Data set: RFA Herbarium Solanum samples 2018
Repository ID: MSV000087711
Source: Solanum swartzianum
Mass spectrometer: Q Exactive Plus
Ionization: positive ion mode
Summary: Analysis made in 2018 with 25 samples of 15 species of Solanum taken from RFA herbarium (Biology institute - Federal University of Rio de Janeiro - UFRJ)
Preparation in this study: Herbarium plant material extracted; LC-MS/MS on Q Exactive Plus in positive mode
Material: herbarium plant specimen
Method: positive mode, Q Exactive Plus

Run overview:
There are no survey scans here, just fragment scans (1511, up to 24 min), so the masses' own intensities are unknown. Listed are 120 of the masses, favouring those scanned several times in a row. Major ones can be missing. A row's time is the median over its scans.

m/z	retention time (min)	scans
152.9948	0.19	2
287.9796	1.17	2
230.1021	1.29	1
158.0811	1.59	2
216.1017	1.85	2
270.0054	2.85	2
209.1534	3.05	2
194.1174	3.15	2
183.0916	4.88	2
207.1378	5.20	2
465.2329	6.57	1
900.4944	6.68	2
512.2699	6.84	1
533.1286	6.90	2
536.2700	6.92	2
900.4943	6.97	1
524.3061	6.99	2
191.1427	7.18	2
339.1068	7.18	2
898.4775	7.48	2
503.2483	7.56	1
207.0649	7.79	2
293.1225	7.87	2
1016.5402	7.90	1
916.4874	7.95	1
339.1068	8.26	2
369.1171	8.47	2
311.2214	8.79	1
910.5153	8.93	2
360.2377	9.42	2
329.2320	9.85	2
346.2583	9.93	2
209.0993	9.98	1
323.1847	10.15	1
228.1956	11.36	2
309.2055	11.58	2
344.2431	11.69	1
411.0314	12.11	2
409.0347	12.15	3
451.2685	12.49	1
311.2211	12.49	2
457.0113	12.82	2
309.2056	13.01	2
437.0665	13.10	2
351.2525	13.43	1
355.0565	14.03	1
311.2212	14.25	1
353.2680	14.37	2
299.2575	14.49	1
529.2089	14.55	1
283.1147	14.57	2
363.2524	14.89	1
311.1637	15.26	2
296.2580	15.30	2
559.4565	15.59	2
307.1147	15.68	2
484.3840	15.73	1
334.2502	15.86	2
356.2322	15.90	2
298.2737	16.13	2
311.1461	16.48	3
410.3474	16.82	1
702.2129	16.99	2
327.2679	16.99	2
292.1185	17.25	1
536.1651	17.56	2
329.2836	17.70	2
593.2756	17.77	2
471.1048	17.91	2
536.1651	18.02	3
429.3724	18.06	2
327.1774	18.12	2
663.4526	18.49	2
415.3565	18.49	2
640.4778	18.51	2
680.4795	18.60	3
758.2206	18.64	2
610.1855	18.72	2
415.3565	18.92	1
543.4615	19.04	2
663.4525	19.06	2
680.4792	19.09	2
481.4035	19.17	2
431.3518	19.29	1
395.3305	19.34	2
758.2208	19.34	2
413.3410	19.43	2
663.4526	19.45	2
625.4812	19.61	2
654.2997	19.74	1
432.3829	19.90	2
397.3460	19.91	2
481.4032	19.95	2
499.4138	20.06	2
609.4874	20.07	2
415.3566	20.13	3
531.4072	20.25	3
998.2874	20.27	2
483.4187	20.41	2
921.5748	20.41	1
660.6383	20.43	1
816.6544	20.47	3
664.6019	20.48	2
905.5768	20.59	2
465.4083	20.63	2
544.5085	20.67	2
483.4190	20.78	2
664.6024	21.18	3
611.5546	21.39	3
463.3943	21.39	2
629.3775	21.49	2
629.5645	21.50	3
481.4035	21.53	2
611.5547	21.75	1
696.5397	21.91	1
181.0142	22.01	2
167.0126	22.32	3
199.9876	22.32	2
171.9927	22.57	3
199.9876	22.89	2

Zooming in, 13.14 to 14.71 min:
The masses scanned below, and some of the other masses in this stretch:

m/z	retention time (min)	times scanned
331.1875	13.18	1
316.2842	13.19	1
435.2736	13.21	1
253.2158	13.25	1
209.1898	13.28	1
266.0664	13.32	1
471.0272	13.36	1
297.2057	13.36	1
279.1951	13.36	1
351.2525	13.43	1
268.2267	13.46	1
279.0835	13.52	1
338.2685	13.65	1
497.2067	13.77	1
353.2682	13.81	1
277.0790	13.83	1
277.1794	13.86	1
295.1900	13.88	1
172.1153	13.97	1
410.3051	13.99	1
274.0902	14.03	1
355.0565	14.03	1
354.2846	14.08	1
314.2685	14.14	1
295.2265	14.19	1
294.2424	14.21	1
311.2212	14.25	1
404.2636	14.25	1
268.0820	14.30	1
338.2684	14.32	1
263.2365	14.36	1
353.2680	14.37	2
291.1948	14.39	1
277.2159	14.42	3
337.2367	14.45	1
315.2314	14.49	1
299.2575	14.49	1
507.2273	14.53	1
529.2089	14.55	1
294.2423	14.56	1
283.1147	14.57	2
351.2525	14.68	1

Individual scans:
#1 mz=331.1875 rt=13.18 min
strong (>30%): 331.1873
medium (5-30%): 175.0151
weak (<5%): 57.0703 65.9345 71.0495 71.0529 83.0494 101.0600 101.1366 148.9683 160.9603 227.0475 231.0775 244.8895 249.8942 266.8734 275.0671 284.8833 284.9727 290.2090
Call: The ion is C18H28NaO4+. Another ion of the same compound would help confirm this.

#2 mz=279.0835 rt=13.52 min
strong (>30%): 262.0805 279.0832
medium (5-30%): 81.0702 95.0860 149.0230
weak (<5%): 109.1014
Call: Likely formula C12H16O6 ([M+Na]+, ion C12H16NaO6+). Confidence 0.73.
Peak formulas, by exact mass:
m/z 81.0702 C6H9+ loss of C6H7NaO6
m/z 95.0860 C7H11+ loss of C5H5NaO6
m/z 109.1014 C8H13+ loss of C4H3NaO6
m/z 149.0230 C8H5O3+
m/z 262.0805 C12H15NaO5+•
m/z 279.0832 precursor

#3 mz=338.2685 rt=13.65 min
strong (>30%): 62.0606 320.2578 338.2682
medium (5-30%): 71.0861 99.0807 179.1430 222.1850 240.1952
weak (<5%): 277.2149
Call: Likely the lipid NAE 18:3;O (C20H35NO3, [M+H]+). Confidence 0.79.
Peak formulas, by exact mass:
m/z 62.0606 C2H8NO+
m/z 71.0861 C5H11+
m/z 99.0807 C6H11O+
m/z 179.1430 C12H19O+ loss of C8H17NO2
m/z 222.1850 C14H24NO+ loss of C6H12O2
m/z 240.1952 C14H26NO2+ loss of C6H10O
m/z 320.2578 C20H34NO2+ loss of H2O
m/z 338.2682 precursor

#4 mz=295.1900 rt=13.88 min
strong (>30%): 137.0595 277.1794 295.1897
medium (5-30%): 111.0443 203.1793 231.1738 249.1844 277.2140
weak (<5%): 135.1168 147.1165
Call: Likely formula C17H26O4 ([M+H]+, ion C17H27O4+). Confidence 0.83.
Peak formulas, by exact mass:
m/z 111.0443 C6H7O2+ loss of C11H20O2
m/z 135.1168 C10H15+ loss of C7H12O4
m/z 137.0595 C8H9O2+ loss of C9H18O2
m/z 147.1165 C11H15+ loss of C6H12O4
m/z 203.1793 C15H23+ loss of C2H4O4
m/z 231.1738 C16H23O+ loss of CH2O2 + H2O
m/z 249.1844 C16H25O2+ loss of CH2O2
m/z 277.1794 C17H25O3+ loss of H2O
m/z 295.1897 precursor

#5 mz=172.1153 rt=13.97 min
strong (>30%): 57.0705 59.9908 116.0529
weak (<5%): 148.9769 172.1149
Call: Likely formula C9H17NS ([M+H]+, ion C9H18NS+). Confidence 0.95.
Peak formulas, by exact mass:
m/z 57.0705 C4H9+ loss of C5H9NS
m/z 59.9908 CH2NS+ loss of C8H16
m/z 116.0529 C5H10NS+ loss of C4H8
m/z 172.1149 precursor
Ranked candidates for C9H17NS [M+H]+:
1-isothiocyanato-2,4,4-trimethylpentane, CC(CN=C=S)CC(C)(C)C (0.14)
CC(C)CCCCCN=C=S (in silico) (0.07)
1-isothiocyanatooctane, CCCCCCCCN=C=S (0.05)
something else (0.74)

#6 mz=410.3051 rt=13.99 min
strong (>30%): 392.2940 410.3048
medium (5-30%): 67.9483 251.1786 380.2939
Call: Ion formula probably C27H40NO2+. Confidence 0.75.
Peak formulas, by exact mass:
m/z 251.1786 C19H23+ loss of C8H17NO2
m/z 380.2939 C26H38NO+ loss of CH2O
m/z 392.2940 C27H38NO+ loss of H2O
m/z 410.3048 precursor
Ranked candidates:
Veratramine, Cc1c(C(C)C2NCC(C)CC2O)ccc2c1CC1C2CC=C2CC(O)CCC21C as [M+H]+ (0.12)
CC(CCC(=O)NC1CC1)C1CCC2C3C(=O)CC4CC(O)CCC4(C)C3CC(O)C12C as [M+H-2H2O]+ (in silico) (0.06)
something else (0.82)

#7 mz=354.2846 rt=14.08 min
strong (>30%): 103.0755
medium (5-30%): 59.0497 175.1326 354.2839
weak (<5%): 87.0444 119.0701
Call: Likely formula C17H36O6 ([M+NH4]+, ion C17H40NO6+). Confidence 0.93. Class: Organooxygen compounds.
Peak formulas, by exact mass:
m/z 59.0497 C3H7O+
m/z 87.0444 C4H7O2+
m/z 103.0755 C5H11O2+
m/z 119.0701 C5H11O3+
m/z 175.1326 C9H19O3+
m/z 354.2839 precursor
Ranked candidates for C17H36O6 [M+NH4]+:
CCCCOCCOCCOCOCCOCCOCCCC (0.42)
something else (0.58)

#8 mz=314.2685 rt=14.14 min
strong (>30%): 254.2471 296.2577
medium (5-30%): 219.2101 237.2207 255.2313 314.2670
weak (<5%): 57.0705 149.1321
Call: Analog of N-(10-hydroxy-10-methylundecyl)acetamide (CC(=O)NCCCCCCCCCC(C)(C)O); mass difference +70.0419, +C4H6O. Likely C18H35NO3, observed as [M+H]+. The link is tentative.
Peak formulas, by exact mass:
m/z 57.0705 C4H9+
m/z 254.2471 C16H32NO+ loss of C2H4O2
m/z 296.2577 C18H34NO2+ loss of H2O
m/z 314.2670 precursor

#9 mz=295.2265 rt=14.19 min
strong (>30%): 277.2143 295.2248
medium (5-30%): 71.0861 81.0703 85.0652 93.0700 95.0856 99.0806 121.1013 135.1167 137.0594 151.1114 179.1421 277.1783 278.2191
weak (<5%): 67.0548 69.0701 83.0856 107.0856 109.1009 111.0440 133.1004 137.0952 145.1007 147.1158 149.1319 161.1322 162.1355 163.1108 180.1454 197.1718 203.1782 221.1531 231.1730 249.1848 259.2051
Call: Likely formula C18H30O3 ([M+H]+, ion C18H31O3+). Confidence 0.76.
Peak formulas, by exact mass:
m/z 67.0548 C5H7+
m/z 69.0701 C5H9+
m/z 71.0861 C5H11+
m/z 81.0703 C6H9+
m/z 83.0856 C6H11+
m/z 85.0652 C5H9O+
m/z 93.0700 C7H9+
m/z 95.0856 C7H11+
m/z 99.0806 C6H11O+ loss of C12H20O2
m/z 107.0856 C8H11+ loss of C10H20O3
m/z 109.1009 C8H13+ loss of C10H18O3
m/z 111.0440 C6H7O2+ loss of C12H24O
m/z 121.1013 C9H13+ loss of C9H18O3
m/z 133.1004 C10H13+ loss of C8H18O3
m/z 135.1167 C10H15+ loss of C8H16O3
m/z 137.0594 C8H9O2+ loss of C10H22O
m/z 137.0952 C9H13O+ loss of C9H18O2
m/z 145.1007 C11H13+
m/z 147.1158 C11H15+ loss of C7H16O3
m/z 149.1319 C11H17+ loss of C7H14O3
m/z 151.1114 C10H15O+ loss of C8H16O2
m/z 161.1322 C12H17+ loss of C6H14O3
m/z 163.1108 C11H15O+ loss of C7H16O2
m/z 179.1421 C12H19O+ loss of C6H12O2
m/z 221.1531 C14H21O2+ loss of C4H10O
m/z 249.1848 C16H25O2+ loss of C2H6O
m/z 259.2051 C18H27O+ loss of 2 H2O
m/z 295.2248 precursor

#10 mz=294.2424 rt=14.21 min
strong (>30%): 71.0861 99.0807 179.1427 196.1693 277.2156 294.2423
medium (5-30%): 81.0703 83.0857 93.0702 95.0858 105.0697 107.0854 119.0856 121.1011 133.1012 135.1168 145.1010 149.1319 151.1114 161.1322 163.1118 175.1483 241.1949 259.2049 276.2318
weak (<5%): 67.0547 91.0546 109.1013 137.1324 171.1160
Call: The ion is C18H32NO2+. Confidence 0.99.
Peak formulas, by exact mass:
m/z 67.0547 C5H7+
m/z 71.0861 C5H11+
m/z 81.0703 C6H9+
m/z 83.0857 C6H11+
m/z 91.0546 C7H7+
m/z 93.0702 C7H9+
m/z 95.0858 C7H11+ loss of C11H21NO2
m/z 99.0807 C6H11O+ loss of C12H21NO
m/z 105.0697 C8H9+ loss of C10H23NO2
m/z 107.0854 C8H11+ loss of C10H21NO2
m/z 109.1013 C8H13+ loss of C10H19NO2
m/z 119.0856 C9H11+ loss of C9H21NO2
m/z 121.1011 C9H13+ loss of C9H19NO2
m/z 133.1012 C10H13+ loss of C8H19NO2
m/z 135.1168 C10H15+ loss of C8H17NO2
m/z 137.1324 C10H17+ loss of C8H15NO2
m/z 145.1010 C11H13+
m/z 149.1319 C11H17+ loss of C7H15NO2
m/z 151.1114 C10H15O+ loss of C8H17NO
m/z 161.1322 C12H17+ loss of C6H15NO2
m/z 163.1118 C11H15O+ loss of C7H17NO
m/z 175.1483 C13H19+ loss of C5H13NO2
m/z 179.1427 C12H19O+ loss of C6H13NO
m/z 196.1693 C12H22NO+ loss of C6H10O
m/z 241.1949 C18H25+ loss of 2 H2O + NH3
m/z 259.2049 C18H27O+ loss of H2O + NH3
m/z 276.2318 C18H30NO+ loss of H2O
m/z 277.2156 C18H29O2+ loss of NH3
m/z 294.2423 precursor

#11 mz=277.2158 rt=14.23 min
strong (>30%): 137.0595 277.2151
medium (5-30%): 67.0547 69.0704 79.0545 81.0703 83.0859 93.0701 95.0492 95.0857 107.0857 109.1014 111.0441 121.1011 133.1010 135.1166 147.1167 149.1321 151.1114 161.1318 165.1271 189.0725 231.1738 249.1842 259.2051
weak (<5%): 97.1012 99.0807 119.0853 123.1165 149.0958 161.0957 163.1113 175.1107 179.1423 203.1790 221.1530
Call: The ion is C18H29O2+. Confidence 1.00.
Peak formulas, by exact mass:
m/z 67.0547 C5H7+
m/z 69.0704 C5H9+
m/z 79.0545 C6H7+ loss of C12H22O2
m/z 81.0703 C6H9+ loss of C12H20O2
m/z 83.0859 C6H11+ loss of C12H18O2
m/z 93.0701 C7H9+ loss of C11H20O2
m/z 95.0492 C6H7O+ loss of C12H22O
m/z 95.0857 C7H11+ loss of C11H18O2
m/z 97.1012 C7H13+ loss of C11H16O2
m/z 99.0807 C6H11O+ loss of C12H18O
m/z 107.0857 C8H11+ loss of C10H18O2
m/z 109.1014 C8H13+ loss of C10H16O2
m/z 111.0441 C6H7O2+ loss of C12H22
m/z 119.0853 C9H11+ loss of C9H18O2
m/z 121.1011 C9H13+ loss of C9H16O2
m/z 123.1165 C9H15+ loss of C9H14O2
m/z 133.1010 C10H13+ loss of C8H16O2
m/z 135.1166 C10H15+ loss of C8H14O2
m/z 137.0595 C8H9O2+ loss of C10H20
m/z 147.1167 C11H15+ loss of C7H14O2
m/z 149.0958 C10H13O+ loss of C8H16O
m/z 149.1321 C11H17+ loss of C7H12O2
m/z 151.1114 C10H15O+ loss of C8H14O
m/z 161.0957 C11H13O+ loss of C7H16O
m/z 161.1318 C12H17+ loss of C6H12O2
m/z 163.1113 C11H15O+ loss of C7H14O
m/z 165.1271 C11H17O+ loss of C7H12O
m/z 175.1107 C12H15O+ loss of C6H14O
m/z 179.1423 C12H19O+ loss of C6H10O
m/z 203.1790 C15H23+ loss of C3H6O2
m/z 221.1530 C14H21O2+ loss of C4H8
m/z 231.1738 C16H23O+ loss of C2H6O
m/z 249.1842 C16H25O2+ loss of C2H4
m/z 259.2051 C18H27O+ loss of H2O
m/z 277.2151 precursor

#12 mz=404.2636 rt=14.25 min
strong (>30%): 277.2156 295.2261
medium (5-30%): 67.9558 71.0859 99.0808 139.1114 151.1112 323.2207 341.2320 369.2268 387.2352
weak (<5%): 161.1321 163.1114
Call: Likely formula C20H34O7 ([M+NH4]+, ion C20H38NO7+). Confidence 0.90.
Peak formulas, by exact mass:
m/z 71.0859 C5H11+
m/z 99.0808 C6H11O+
m/z 139.1114 C9H15O+
m/z 151.1112 C10H15O+
m/z 161.1321 C12H17+
m/z 163.1114 C11H15O+
m/z 277.2156 C18H29O2+
m/z 295.2261 C18H31O3+ loss of C2H7NO4
m/z 323.2207 C19H31O4+
m/z 341.2320 C19H33O5+ loss of CH5NO2
m/z 369.2268 C20H33O6+ loss of H2O + NH3

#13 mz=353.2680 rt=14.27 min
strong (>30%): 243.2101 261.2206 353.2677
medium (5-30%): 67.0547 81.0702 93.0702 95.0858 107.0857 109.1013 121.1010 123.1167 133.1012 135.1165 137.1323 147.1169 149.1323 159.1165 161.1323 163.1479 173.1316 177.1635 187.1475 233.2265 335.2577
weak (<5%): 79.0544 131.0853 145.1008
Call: Lipid MG 18:3 (C21H36O4, [M+H]+); chains and positions are not fixed. Confidence 0.92.
Peak formulas, by exact mass:
m/z 67.0547 C5H7+
m/z 79.0544 C6H7+
m/z 81.0702 C6H9+
m/z 93.0702 C7H9+
m/z 95.0858 C7H11+
m/z 107.0857 C8H11+
m/z 109.1013 C8H13+
m/z 121.1010 C9H13+
m/z 123.1167 C9H15+
m/z 131.0853 C10H11+
m/z 133.1012 C10H13+
m/z 135.1165 C10H15+
m/z 137.1323 C10H17+
m/z 145.1008 C11H13+
m/z 147.1169 C11H15+
m/z 149.1323 C11H17+
m/z 159.1165 C12H15+
m/z 161.1323 C12H17+ loss of C9H20O4
m/z 163.1479 C12H19+ loss of C9H18O4
m/z 173.1316 C13H17+
m/z 177.1635 C13H21+ loss of C8H16O4
m/z 187.1475 C14H19+
m/z 233.2265 C17H29+ loss of C4H8O4
m/z 243.2101 C18H27+
m/z 261.2206 C18H29O+ loss of C3H8O3
m/z 335.2577 C21H35O3+ loss of H2O
m/z 353.2677 precursor

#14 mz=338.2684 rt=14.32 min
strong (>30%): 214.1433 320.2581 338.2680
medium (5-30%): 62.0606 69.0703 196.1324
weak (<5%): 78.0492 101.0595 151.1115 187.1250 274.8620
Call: A weak lead: NAE 18:3;O, C20H35NO3, [M+H]+. Confidence 0.66.
Peak formulas, by exact mass:
m/z 62.0606 C2H8NO+
m/z 69.0703 C5H9+
m/z 101.0595 C5H9O2+
m/z 151.1115 C10H15O+ loss of C10H21NO2
m/z 196.1324 C11H18NO2+ loss of C9H18O
m/z 214.1433 C11H20NO3+ loss of C9H16
m/z 320.2581 C20H34NO2+ loss of H2O
m/z 338.2680 precursor

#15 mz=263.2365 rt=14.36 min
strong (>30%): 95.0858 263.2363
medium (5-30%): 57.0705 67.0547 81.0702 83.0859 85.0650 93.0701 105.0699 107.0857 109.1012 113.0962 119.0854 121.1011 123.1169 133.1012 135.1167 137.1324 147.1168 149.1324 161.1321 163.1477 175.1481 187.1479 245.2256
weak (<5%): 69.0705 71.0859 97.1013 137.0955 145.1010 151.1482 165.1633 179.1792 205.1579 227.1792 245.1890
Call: The ion is C18H31O+. Confidence 1.00. Class: Fatty Acyls.
Peak formulas, by exact mass:
m/z 57.0705 C4H9+
m/z 67.0547 C5H7+ loss of C13H24O
m/z 69.0705 C5H9+ loss of C13H22O
m/z 71.0859 C5H11+ loss of C13H20O
m/z 81.0702 C6H9+ loss of C12H22O
m/z 83.0859 C6H11+ loss of C12H20O
m/z 85.0650 C5H9O+ loss of C13H22
m/z 93.0701 C7H9+ loss of C11H22O
m/z 95.0858 C7H11+ loss of C11H20O
m/z 97.1013 C7H13+ loss of C11H18O
m/z 105.0699 C8H9+ loss of C10H22O
m/z 107.0857 C8H11+ loss of C10H20O
m/z 109.1012 C8H13+ loss of C10H18O
m/z 113.0962 C7H13O+ loss of C11H18
m/z 119.0854 C9H11+ loss of C9H20O
m/z 121.1011 C9H13+ loss of C9H18O
m/z 123.1169 C9H15+ loss of C9H16O
m/z 133.1012 C10H13+ loss of C8H18O
m/z 135.1167 C10H15+ loss of C8H16O
m/z 137.0955 C9H13O+ loss of C9H18
m/z 137.1324 C10H17+ loss of C8H14O
m/z 147.1168 C11H15+ loss of C7H16O
m/z 149.1324 C11H17+ loss of C7H14O
m/z 151.1482 C11H19+ loss of C7H12O
m/z 161.1321 C12H17+ loss of C6H14O
m/z 163.1477 C12H19+ loss of C6H12O
m/z 165.1633 C12H21+ loss of C6H10O
m/z 175.1481 C13H19+ loss of C5H12O
m/z 179.1792 C13H23+ loss of C5H8O
m/z 205.1579 C14H21O+ loss of C4H10
m/z 245.2256 C18H29+ loss of H2O
m/z 263.2363 precursor

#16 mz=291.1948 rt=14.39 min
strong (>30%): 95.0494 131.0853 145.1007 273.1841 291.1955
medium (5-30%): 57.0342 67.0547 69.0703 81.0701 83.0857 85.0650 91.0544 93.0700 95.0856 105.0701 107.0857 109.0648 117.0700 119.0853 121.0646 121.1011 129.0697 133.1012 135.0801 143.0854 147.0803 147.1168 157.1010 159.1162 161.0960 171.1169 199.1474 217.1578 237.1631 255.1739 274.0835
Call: Level 3: related to the [M+H-H2O]+ ion of 12,15-dihydroxy-7-methyl-8-oxabicyclo[11.3.0]hexadeca-2,10-dien-9-one, CC1CCCC=CC2CC(O)CC2C(O)C=CC(=O)O1, with +C2H4 (+28.0313 Da). Ion formula C18H27O3+. The formula is firmer than the structure.
Peak formulas, by exact mass:
m/z 67.0547 C5H7+
m/z 69.0703 C5H9+
m/z 81.0701 C6H9+
m/z 83.0857 C6H11+
m/z 91.0544 C7H7+
m/z 93.0700 C7H9+ loss of C11H18O3
m/z 95.0494 C6H7O+ loss of C12H20O2
m/z 95.0856 C7H11+ loss of C11H16O3
m/z 105.0701 C8H9+ loss of C10H18O3
m/z 107.0857 C8H11+ loss of C10H16O3
m/z 109.0648 C7H9O+ loss of C11H18O2
m/z 117.0700 C9H9+ loss of C9H18O3
m/z 119.0853 C9H11+ loss of C9H16O3
m/z 121.0646 C8H9O+ loss of C10H18O2
m/z 121.1011 C9H13+ loss of C9H14O3
m/z 129.0697 C10H9+ loss of C8H18O3
m/z 131.0853 C10H11+ loss of C8H16O3
m/z 133.1012 C10H13+ loss of C8H14O3
m/z 135.0801 C9H11O+ loss of C9H16O2
m/z 143.0854 C11H11+ loss of C7H16O3
m/z 145.1007 C11H13+ loss of C7H14O3
m/z 147.0803 C10H11O+ loss of C8H16O2
m/z 147.1168 C11H15+ loss of C7H12O3
m/z 157.1010 C12H13+ loss of C6H14O3
m/z 159.1162 C12H15+ loss of C6H12O3
m/z 161.0960 C11H13O+ loss of C7H14O2
m/z 171.1169 C13H15+ loss of C5H12O3
m/z 199.1474 C15H19+ loss of C3H8O3
m/z 217.1578 C15H21O+ loss of C3H6O2
m/z 255.1739 C18H23O+ loss of 2 H2O
m/z 273.1841 C18H25O2+ loss of H2O
m/z 291.1955 precursor

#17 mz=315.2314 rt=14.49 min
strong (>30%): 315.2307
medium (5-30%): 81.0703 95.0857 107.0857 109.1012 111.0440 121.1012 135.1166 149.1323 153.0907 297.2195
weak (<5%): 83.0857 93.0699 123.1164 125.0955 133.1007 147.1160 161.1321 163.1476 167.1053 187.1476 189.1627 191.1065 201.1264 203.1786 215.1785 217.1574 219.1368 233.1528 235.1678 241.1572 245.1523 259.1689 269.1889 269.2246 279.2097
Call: The ion is C21H31O2+. Confidence 1.00.
Peak formulas, by exact mass:
m/z 81.0703 C6H9+
m/z 83.0857 C6H11+
m/z 93.0699 C7H9+
m/z 95.0857 C7H11+
m/z 107.0857 C8H11+
m/z 109.1012 C8H13+
m/z 111.0440 C6H7O2+
m/z 121.1012 C9H13+ loss of C12H18O2
m/z 123.1164 C9H15+ loss of C12H16O2
m/z 125.0955 C8H13O+ loss of C13H18O
m/z 133.1007 C10H13+ loss of C11H18O2
m/z 135.1166 C10H15+ loss of C11H16O2
m/z 147.1160 C11H15+ loss of C10H16O2
m/z 149.1323 C11H17+ loss of C10H14O2
m/z 153.0907 C9H13O2+ loss of C12H18
m/z 161.1321 C12H17+ loss of C9H14O2
m/z 163.1476 C12H19+ loss of C9H12O2
m/z 187.1476 C14H19+ loss of C7H12O2
m/z 189.1627 C14H21+ loss of C7H10O2
m/z 191.1065 C12H15O2+ loss of C9H16
m/z 201.1264 C14H17O+ loss of C7H14O
m/z 203.1786 C15H23+ loss of C6H8O2
m/z 215.1785 C16H23+ loss of C5H8O2
m/z 219.1368 C14H19O2+ loss of C7H12
m/z 233.1528 C15H21O2+ loss of C6H10
m/z 259.1689 C17H23O2+ loss of C4H8
m/z 269.1889 C19H25O+ loss of C2H6O
m/z 279.2097 C21H27+ loss of 2 H2O
m/z 315.2307 precursor

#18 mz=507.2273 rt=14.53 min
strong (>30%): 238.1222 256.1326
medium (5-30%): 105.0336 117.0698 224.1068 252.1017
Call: Level 2: Asperphenamate | C32H30N2O4 | [M+H]+ | c1(CC(COC(=O)C(Cc2ccccc2)NC(=O)c2ccccc2)NC(=O)c2ccccc2)ccccc1 Isomers are not excluded. Belongs to Organic acids and derivatives > Carboxylic acids and derivatives.
Peak formulas, by exact mass:
m/z 105.0336 C7H5O+ benzoyl
m/z 117.0698 C9H9+
m/z 224.1068 C15H14NO+ (*C(Cc1ccccc1)NC(=O)c1ccccc1)
m/z 238.1222 C16H16NO+ (*CC(Cc1ccccc1)NC(=O)c1ccccc1)
m/z 252.1017 C16H14NO2+
m/z 256.1326 C16H18NO2+

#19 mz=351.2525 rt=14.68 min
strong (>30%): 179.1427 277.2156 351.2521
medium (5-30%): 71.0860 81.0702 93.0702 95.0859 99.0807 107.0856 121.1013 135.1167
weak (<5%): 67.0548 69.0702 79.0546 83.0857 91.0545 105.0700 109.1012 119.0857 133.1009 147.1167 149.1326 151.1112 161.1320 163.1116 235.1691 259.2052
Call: The ion is C21H35O4+. Confidence 1.00.
Peak formulas, by exact mass:
m/z 67.0548 C5H7+
m/z 69.0702 C5H9+
m/z 71.0860 C5H11+
m/z 79.0546 C6H7+
m/z 81.0702 C6H9+
m/z 83.0857 C6H11+
m/z 91.0545 C7H7+
m/z 93.0702 C7H9+
m/z 95.0859 C7H11+
m/z 99.0807 C6H11O+
m/z 105.0700 C8H9+
m/z 107.0856 C8H11+
m/z 109.1012 C8H13+
m/z 119.0857 C9H11+
m/z 121.1013 C9H13+
m/z 133.1009 C10H13+
m/z 135.1167 C10H15+
m/z 147.1167 C11H15+
m/z 149.1326 C11H17+
m/z 151.1112 C10H15O+
m/z 161.1320 C12H17+ loss of C9H18O4
m/z 163.1116 C11H15O+ loss of C10H20O3
m/z 179.1427 C12H19O+ loss of C9H16O3
m/z 235.1691 C15H23O2+ loss of C6H12O2
m/z 259.2052 C18H27O+ loss of C3H8O3
m/z 277.2156 C18H29O2+ loss of C3H6O2
m/z 351.2521 precursor

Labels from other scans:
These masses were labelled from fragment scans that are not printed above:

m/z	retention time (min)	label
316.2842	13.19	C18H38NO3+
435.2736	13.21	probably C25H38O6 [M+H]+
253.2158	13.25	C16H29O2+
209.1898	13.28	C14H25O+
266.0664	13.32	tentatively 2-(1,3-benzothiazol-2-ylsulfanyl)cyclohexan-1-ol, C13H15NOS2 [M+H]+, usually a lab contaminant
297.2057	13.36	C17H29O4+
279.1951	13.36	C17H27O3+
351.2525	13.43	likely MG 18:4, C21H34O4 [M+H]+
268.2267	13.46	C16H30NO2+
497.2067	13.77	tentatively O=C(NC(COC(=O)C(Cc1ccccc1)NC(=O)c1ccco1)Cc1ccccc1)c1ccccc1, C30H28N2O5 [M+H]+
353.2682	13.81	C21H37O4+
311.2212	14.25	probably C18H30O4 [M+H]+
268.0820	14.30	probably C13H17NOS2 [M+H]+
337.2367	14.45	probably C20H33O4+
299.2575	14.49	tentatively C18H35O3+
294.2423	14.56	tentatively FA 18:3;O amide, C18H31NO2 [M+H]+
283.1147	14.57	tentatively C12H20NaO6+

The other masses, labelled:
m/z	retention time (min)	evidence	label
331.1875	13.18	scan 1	probably C18H28NaO4+
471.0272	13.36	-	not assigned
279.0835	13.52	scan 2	probably C12H16O6 [M+Na]+
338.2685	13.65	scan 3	likely NAE 18:3;O, C20H35NO3 [M+H]+
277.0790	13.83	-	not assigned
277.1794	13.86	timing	probably [M+H-H2O]+ of the molecule that gives 295.1900 (C17H26O4)
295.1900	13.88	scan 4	probably C17H26O4 [M+H]+
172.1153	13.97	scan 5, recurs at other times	probably C9H17NS [M+H]+ (perhaps background, or a peak's tail)
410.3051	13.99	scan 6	tentatively C27H40NO2+
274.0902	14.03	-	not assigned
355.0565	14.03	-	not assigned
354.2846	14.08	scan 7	probably C17H36O6 [M+NH4]+
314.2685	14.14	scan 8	probably C18H35NO3 [M+H]+
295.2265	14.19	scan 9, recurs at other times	probably C18H30O3 [M+H]+ (perhaps background, or a peak's tail)
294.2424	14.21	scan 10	C18H32NO2+
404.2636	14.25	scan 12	probably C20H34O7 [M+NH4]+
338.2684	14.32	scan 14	tentatively NAE 18:3;O, C20H35NO3 [M+H]+
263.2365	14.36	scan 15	C18H31O+
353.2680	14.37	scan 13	MG 18:3, C21H36O4 [M+H]+
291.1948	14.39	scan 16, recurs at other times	C18H27O3+ (perhaps background, or a peak's tail)
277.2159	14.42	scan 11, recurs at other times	C18H29O2+ (perhaps background, or a peak's tail)
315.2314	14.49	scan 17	C21H31O2+
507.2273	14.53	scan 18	putatively Asperphenamate, C32H30N2O4 [M+H]+
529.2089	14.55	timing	probably [M+Na]+ of the molecule that gives 507.2273 (putatively Asperphenamate)
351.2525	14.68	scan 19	C21H35O4+

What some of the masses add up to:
- At 13.88 min, 2 masses probably come from one molecule, C17H26O4: 295.1900 [M+H]+ and 277.1794 [M+H-H2O]+.
- At 14.53 min, 2 masses probably come from one molecule, putatively Asperphenamate (C32H30N2O4): 507.2273 [M+H]+ and 529.2089 [M+Na]+.